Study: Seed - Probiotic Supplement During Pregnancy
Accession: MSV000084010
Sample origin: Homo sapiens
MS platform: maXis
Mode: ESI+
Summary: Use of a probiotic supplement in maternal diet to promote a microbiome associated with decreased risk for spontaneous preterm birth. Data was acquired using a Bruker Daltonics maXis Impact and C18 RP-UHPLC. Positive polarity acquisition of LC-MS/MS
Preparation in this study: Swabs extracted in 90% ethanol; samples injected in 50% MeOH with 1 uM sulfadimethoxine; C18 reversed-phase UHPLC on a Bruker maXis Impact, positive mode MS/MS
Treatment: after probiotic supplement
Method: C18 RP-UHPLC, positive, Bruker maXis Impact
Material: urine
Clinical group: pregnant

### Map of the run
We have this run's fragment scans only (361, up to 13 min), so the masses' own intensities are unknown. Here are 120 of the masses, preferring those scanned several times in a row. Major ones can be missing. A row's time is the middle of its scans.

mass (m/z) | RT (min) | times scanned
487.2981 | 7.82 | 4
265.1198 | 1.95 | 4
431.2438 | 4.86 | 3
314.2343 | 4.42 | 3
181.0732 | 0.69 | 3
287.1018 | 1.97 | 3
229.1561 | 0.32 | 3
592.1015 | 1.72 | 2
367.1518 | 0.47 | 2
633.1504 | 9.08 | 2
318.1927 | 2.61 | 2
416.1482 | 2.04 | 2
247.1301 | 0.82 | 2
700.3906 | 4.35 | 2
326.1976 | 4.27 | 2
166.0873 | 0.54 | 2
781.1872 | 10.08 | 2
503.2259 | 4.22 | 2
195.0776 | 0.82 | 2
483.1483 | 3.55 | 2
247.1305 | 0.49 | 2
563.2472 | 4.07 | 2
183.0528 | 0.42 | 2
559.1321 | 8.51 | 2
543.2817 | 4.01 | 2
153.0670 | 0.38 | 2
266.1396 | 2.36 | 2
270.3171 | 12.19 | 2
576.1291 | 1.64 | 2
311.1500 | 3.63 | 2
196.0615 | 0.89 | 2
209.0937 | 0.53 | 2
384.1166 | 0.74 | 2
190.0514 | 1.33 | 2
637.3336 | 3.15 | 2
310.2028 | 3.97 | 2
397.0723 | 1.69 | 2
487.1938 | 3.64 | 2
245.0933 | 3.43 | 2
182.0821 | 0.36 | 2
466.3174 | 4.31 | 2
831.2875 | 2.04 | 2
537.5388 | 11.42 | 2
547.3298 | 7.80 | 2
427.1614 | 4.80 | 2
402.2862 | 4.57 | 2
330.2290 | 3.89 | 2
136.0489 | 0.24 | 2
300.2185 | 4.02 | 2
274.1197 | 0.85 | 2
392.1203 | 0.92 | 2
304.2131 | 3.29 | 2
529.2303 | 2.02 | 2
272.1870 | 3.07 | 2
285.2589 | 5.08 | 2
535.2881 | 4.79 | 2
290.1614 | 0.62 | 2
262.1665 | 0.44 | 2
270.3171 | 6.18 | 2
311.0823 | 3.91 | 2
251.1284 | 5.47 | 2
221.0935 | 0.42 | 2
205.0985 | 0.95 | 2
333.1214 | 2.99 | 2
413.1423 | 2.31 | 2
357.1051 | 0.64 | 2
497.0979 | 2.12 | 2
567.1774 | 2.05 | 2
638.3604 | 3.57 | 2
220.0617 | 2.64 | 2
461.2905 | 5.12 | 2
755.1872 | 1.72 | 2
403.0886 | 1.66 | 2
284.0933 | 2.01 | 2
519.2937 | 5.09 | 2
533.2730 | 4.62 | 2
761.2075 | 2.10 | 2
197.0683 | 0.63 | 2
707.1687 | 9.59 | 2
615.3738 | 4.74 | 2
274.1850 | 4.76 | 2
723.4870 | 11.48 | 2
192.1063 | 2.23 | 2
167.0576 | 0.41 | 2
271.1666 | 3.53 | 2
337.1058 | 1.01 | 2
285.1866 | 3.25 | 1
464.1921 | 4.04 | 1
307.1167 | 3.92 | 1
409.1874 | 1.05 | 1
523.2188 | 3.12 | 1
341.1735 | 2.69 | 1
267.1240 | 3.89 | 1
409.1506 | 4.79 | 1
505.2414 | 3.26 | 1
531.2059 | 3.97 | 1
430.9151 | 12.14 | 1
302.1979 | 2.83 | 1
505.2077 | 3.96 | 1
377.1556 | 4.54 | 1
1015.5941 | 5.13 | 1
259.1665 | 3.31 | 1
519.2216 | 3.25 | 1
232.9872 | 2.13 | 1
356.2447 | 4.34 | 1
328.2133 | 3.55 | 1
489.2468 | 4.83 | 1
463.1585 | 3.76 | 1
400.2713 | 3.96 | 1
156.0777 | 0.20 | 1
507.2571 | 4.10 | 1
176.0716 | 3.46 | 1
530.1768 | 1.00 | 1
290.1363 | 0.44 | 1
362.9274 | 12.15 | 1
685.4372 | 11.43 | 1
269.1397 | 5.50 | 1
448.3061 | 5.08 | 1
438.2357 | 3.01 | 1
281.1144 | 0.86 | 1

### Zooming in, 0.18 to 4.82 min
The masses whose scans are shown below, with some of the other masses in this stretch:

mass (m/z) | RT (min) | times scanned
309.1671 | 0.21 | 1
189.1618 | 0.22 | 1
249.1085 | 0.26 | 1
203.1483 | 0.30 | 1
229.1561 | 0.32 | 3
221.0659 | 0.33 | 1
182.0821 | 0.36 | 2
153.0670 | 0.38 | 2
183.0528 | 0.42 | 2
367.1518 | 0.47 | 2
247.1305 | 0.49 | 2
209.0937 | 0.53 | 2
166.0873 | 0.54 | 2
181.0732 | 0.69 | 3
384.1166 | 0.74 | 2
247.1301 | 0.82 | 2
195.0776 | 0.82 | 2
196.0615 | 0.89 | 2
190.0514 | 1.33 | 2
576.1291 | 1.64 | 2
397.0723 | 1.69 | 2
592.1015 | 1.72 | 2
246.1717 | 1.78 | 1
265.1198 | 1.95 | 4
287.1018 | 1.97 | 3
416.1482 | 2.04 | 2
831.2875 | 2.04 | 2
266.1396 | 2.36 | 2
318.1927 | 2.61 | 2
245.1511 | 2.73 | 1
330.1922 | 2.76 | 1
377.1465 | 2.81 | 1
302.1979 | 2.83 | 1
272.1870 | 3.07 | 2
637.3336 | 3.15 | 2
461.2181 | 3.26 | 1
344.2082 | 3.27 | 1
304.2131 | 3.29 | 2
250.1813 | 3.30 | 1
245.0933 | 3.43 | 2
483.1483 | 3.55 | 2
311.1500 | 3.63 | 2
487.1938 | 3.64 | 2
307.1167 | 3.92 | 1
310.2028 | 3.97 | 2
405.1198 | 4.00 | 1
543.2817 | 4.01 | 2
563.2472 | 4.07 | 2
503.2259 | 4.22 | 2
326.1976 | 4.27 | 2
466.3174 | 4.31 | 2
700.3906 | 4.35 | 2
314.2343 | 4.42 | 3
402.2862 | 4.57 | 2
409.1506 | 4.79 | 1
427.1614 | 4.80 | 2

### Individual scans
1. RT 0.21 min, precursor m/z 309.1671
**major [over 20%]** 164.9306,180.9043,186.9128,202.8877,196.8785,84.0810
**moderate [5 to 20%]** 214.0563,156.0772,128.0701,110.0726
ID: Low-mass fragments fit 156.0772 C6H10N3O2+, 84.0810 C5H10N+. Commonly read as 84.0810 (lysine or pipecolate immonium), though other structures fit.

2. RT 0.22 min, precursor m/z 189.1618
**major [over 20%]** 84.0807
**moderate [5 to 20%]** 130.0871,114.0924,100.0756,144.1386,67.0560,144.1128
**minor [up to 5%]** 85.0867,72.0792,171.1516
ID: The ion is C9H21N2O2+. Class: Carboxylic acids and derivatives.
Peak assignments: 84.0807: C5H10N+ loss of C4H11NO2; 100.0756: C5H10NO+ loss of C4H11NO; 114.0924: C6H12NO+ loss of C3H9NO; 130.0871: C6H12NO2+ loss of C3H9N; 144.1386: C8H18NO+ loss of CH3NO

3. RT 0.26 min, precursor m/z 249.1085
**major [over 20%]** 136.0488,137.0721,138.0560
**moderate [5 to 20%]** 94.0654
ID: The ion is C8H14N6NaO2+. Another ion of the same compound would help confirm this.
Peak assignments: 136.0488: C4H7N3NaO+ loss of C4H7N3O

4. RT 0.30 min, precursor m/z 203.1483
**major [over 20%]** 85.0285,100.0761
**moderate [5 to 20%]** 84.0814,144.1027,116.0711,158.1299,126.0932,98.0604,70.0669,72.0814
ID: No confident match or formula.

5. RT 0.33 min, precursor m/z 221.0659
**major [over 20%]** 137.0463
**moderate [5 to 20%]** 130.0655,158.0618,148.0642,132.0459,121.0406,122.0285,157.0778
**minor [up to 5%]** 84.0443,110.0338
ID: C7H10N4NaO3+; most likely C7H10N4O3 as [M+Na]+. No structure assigned. Another ion of the same compound would help confirm this.
Peak assignments: 84.0443: C4H6NO+ loss of C3H4N3NaO2; 121.0406: C6H5N2O+ loss of CH5N2NaO2; 137.0463: C5H5N4O+ loss of C2H5NaO2

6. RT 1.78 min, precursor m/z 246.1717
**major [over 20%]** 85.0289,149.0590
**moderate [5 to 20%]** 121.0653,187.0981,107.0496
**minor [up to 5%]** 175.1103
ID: Ion formula probably C12H24NO4+.
Peak assignments: 85.0289: C4H5O2+ loss of C8H19NO2; 107.0496: C7H7O+; 121.0653: C8H9O+; 187.0981: C9H15O4+ loss of C3H9N

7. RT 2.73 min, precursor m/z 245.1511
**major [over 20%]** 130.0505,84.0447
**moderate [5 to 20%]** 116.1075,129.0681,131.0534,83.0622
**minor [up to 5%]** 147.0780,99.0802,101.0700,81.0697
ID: Level 2: C11H20N2O4 | [M+H]+ | CCCCCC(=O)NC(CCC(N)=O)C(=O)O A positional isomer or stereoisomer could give the same spectrum.
Peak assignments: 84.0447: C4H6NO+ loss of C7H15NO3; 99.0802: C6H11O+ (*C(=O)CCCCC); 116.1075: C6H14NO+ (*NC(=O)CCCCC); 130.0505: C5H8NO3+ (*C(CCC(N)=O)C(=O)O); 147.0780: C5H11N2O3+ (*NC(CCC(N)=O)C(=O)O)

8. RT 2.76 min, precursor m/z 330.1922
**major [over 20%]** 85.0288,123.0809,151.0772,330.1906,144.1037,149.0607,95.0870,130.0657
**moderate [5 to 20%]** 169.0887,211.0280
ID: [M+H]+ of CAR 9:2;O2, C16H27NO6 (rule-based lipid annotation). The places of the oxygens and of any double bond are not determined.
Peak assignments: 85.0288: C4H5O2+; 95.0870: C7H11+; 123.0809: C8H11O+; 130.0657: C9H8N+; 149.0607: C9H9O2+; 169.0887: C12H11N+•; 330.1906: C16H28NO6+ (precursor)

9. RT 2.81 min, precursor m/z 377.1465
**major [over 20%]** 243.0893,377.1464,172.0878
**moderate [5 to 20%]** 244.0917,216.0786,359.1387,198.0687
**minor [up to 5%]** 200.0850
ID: Level 3: C17H20N4O6 | [M+H]+ | Riboflavin or isomer | Cc1cc2nc3c(=O)[nH]c(=O)nc-3n(CC(O)C(O)C(O)CO)c2cc1C.
Peak assignments: 172.0878: C10H10N3+; 243.0893: C12H11N4O2+ loss of C5H10O4; 377.1464: C17H21N4O6+ (precursor)

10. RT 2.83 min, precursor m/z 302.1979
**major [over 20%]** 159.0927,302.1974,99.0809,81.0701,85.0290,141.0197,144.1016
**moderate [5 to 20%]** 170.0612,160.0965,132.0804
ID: Lipid: CAR 8:1;O (C15H27NO5, [M+H]+). The places of the oxygens and of any double bond are not determined.
Peak assignments: 81.0701: C6H9+; 85.0290: C4H5O2+; 99.0809: C6H11O+; 132.0804: C9H10N+; 141.0197: C6H5O4+; 144.1016: C7H14NO2+ loss of C8H14O3; 302.1974: C15H28NO5+ (precursor)

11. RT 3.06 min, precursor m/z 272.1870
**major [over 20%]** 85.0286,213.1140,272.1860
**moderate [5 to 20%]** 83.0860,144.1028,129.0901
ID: Fragments are those of a acylcarnitine. Mass fits CAR 7:1, C14H25NO4, as [M+H]+. The chain is known only by its carbons and double bonds.
Peak assignments: 83.0860: C6H11+ loss of C8H15NO4; 85.0286: C4H5O2+ loss of C10H21NO2; 144.1028: C7H14NO2+ loss of C7H12O2; 213.1140: C11H17O4+ loss of C3H9N; 272.1860: C14H26NO4+ (precursor)

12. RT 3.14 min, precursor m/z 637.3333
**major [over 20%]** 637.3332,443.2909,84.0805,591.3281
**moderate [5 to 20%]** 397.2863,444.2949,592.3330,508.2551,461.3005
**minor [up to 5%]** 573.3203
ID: Neutral losses: CH2O2 to 591.3281, C6H8O6 to 461.3005. Low-mass fragments fit 84.0805 C5H10N+. Commonly read as 84.0805 (lysine or pipecolate immonium), though other structures fit.

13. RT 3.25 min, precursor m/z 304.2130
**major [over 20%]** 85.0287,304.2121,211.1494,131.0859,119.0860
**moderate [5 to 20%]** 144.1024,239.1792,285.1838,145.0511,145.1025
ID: acylcarnitine; CAR 8:0;O; C15H29NO5; [M+H]+. The places of the oxygens and of any double bond are not determined.
Peak assignments: 85.0287: C4H5O2+; 119.0860: C9H11+; 131.0859: C10H11+; 144.1024: C7H14NO2+ loss of C8H16O3; 145.0511: C6H9O4+ loss of C9H21NO; 145.1025: C11H13+; 304.2121: C15H30NO5+ (precursor)

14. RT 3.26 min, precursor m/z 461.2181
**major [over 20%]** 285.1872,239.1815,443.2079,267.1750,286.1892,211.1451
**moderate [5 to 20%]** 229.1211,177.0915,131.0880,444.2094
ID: Neutral losses: H2O to 443.2079. Tentative formulas, best first: C24H30N4NaO4+ 0.10.

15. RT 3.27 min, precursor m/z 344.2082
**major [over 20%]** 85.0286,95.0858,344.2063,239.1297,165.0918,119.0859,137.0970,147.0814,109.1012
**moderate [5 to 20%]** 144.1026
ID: Fragments are those of a acylcarnitine. Mass fits CAR 10:2;O2, C17H29NO6, as [M+H]+. The places of the oxygens and of any double bond are not determined.
Peak assignments: 85.0286: C4H5O2+; 95.0858: C7H11+; 109.1012: C8H13+; 119.0859: C9H11+; 137.0970: C9H13O+; 144.1026: C7H14NO2+; 147.0814: C10H11O+; 165.0918: C10H13O2+ loss of C7H17NO4; 239.1297: C13H19O4+ loss of C4H11NO2; 344.2063: C17H30NO6+ (precursor)

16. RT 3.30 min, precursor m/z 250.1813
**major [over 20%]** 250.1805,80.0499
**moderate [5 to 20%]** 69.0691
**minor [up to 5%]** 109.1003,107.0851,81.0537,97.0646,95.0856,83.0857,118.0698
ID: The ion is C15H24NO2+. A better scan would help confirm this.
Peak assignments: 80.0499: C5H6N+ loss of C10H18O2; 83.0857: C6H11+ loss of C9H13NO2; 95.0856: C7H11+ loss of C8H13NO2; 97.0646: C6H9O+ loss of C9H15NO; 107.0851: C8H11+ loss of C7H13NO2; 250.1805: C15H24NO2+ (precursor)

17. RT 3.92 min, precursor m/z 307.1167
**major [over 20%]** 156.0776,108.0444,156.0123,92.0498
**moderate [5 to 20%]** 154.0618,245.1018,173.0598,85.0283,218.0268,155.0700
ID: Low-mass fragments fit 156.0776 C6H10N3O2+, 154.0618 C6H8N3O2+, 92.0498 C6H6N+, 85.0283 C4H5O2+. Tentative formulas, best first: C12H15N6O4+ 0.16.

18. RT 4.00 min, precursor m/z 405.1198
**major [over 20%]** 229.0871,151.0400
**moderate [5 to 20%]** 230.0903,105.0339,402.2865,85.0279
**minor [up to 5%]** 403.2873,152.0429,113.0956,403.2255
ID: C20H21O9+; most likely C20H20O9 as [M+H]+. No structure assigned. Another ion of the same compound would help confirm this.
Peak assignments: 85.0279: C4H5O2+; 105.0339: C7H5O+; 151.0400: C8H7O3+; 229.0871: C14H13O3+ loss of C6H8O6

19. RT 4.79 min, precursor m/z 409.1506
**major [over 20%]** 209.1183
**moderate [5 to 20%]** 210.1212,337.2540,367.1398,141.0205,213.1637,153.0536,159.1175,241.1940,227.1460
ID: Neutral losses: C2H2O to 367.1398. Low-mass fragments fit 159.1175 C12H15+.

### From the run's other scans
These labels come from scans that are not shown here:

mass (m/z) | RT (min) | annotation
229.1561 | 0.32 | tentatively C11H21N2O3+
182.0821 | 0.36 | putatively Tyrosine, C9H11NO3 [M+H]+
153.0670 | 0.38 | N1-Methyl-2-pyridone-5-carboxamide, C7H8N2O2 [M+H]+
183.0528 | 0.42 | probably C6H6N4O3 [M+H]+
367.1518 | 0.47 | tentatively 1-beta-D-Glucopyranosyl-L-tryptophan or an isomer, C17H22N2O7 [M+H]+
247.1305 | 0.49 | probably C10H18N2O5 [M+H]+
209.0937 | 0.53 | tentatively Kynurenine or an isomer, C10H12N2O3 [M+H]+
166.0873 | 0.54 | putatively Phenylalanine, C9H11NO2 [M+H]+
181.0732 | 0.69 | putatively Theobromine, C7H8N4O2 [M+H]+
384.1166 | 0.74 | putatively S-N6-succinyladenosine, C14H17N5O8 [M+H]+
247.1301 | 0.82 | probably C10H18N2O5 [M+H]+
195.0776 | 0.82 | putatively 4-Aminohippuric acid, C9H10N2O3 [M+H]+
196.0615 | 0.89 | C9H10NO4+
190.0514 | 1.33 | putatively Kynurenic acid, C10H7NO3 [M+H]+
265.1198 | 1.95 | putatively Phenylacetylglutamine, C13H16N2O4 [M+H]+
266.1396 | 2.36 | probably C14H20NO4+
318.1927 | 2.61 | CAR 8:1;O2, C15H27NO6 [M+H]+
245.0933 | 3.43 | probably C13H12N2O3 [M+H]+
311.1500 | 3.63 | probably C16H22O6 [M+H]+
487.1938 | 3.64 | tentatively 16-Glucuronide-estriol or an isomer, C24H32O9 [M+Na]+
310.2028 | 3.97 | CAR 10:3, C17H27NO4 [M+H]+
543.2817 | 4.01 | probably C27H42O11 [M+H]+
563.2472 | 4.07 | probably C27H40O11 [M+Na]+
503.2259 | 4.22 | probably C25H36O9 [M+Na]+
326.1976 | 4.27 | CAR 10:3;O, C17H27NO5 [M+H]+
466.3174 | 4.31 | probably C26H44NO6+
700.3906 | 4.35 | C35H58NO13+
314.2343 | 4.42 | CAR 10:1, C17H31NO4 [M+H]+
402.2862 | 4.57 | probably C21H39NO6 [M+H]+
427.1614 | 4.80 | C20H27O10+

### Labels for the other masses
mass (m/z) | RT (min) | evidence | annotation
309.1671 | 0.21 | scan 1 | unlabelled
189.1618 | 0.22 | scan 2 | C9H21N2O2+
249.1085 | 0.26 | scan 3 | probably C8H14N6NaO2+
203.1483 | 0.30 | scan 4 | unlabelled
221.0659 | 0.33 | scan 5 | probably C7H10N4O3 [M+Na]+
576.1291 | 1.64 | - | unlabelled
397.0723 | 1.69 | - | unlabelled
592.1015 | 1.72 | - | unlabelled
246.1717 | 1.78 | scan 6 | tentatively C12H24NO4+
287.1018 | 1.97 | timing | probably [M+Na]+ of the molecule that gives 265.1198 (putatively Phenylacetylglutamine)
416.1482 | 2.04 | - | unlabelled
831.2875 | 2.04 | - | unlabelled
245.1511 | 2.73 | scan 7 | putatively CCCCCC(=O)NC(CCC(N)=O)C(=O)O, C11H20N2O4 [M+H]+
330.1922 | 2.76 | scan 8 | CAR 9:2;O2, C16H27NO6 [M+H]+
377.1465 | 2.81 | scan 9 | tentatively Riboflavin or an isomer, C17H20N4O6 [M+H]+
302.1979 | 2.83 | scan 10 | CAR 8:1;O, C15H27NO5 [M+H]+
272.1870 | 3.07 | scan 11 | CAR 7:1, C14H25NO4 [M+H]+
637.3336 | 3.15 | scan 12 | unlabelled
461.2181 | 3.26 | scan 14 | unlabelled
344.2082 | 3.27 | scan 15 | CAR 10:2;O2, C17H29NO6 [M+H]+
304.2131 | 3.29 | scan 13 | CAR 8:0;O, C15H29NO5 [M+H]+
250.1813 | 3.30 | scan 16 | probably C15H24NO2+
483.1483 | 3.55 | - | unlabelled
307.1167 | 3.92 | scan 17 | unlabelled
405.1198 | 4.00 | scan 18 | probably C20H20O9 [M+H]+
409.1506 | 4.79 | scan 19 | unlabelled

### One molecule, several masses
- At 1.95 min, 2 masses probably come from one molecule, putatively Phenylacetylglutamine (C13H16N2O4): 265.1198 [M+H]+ and 287.1018 [M+Na]+.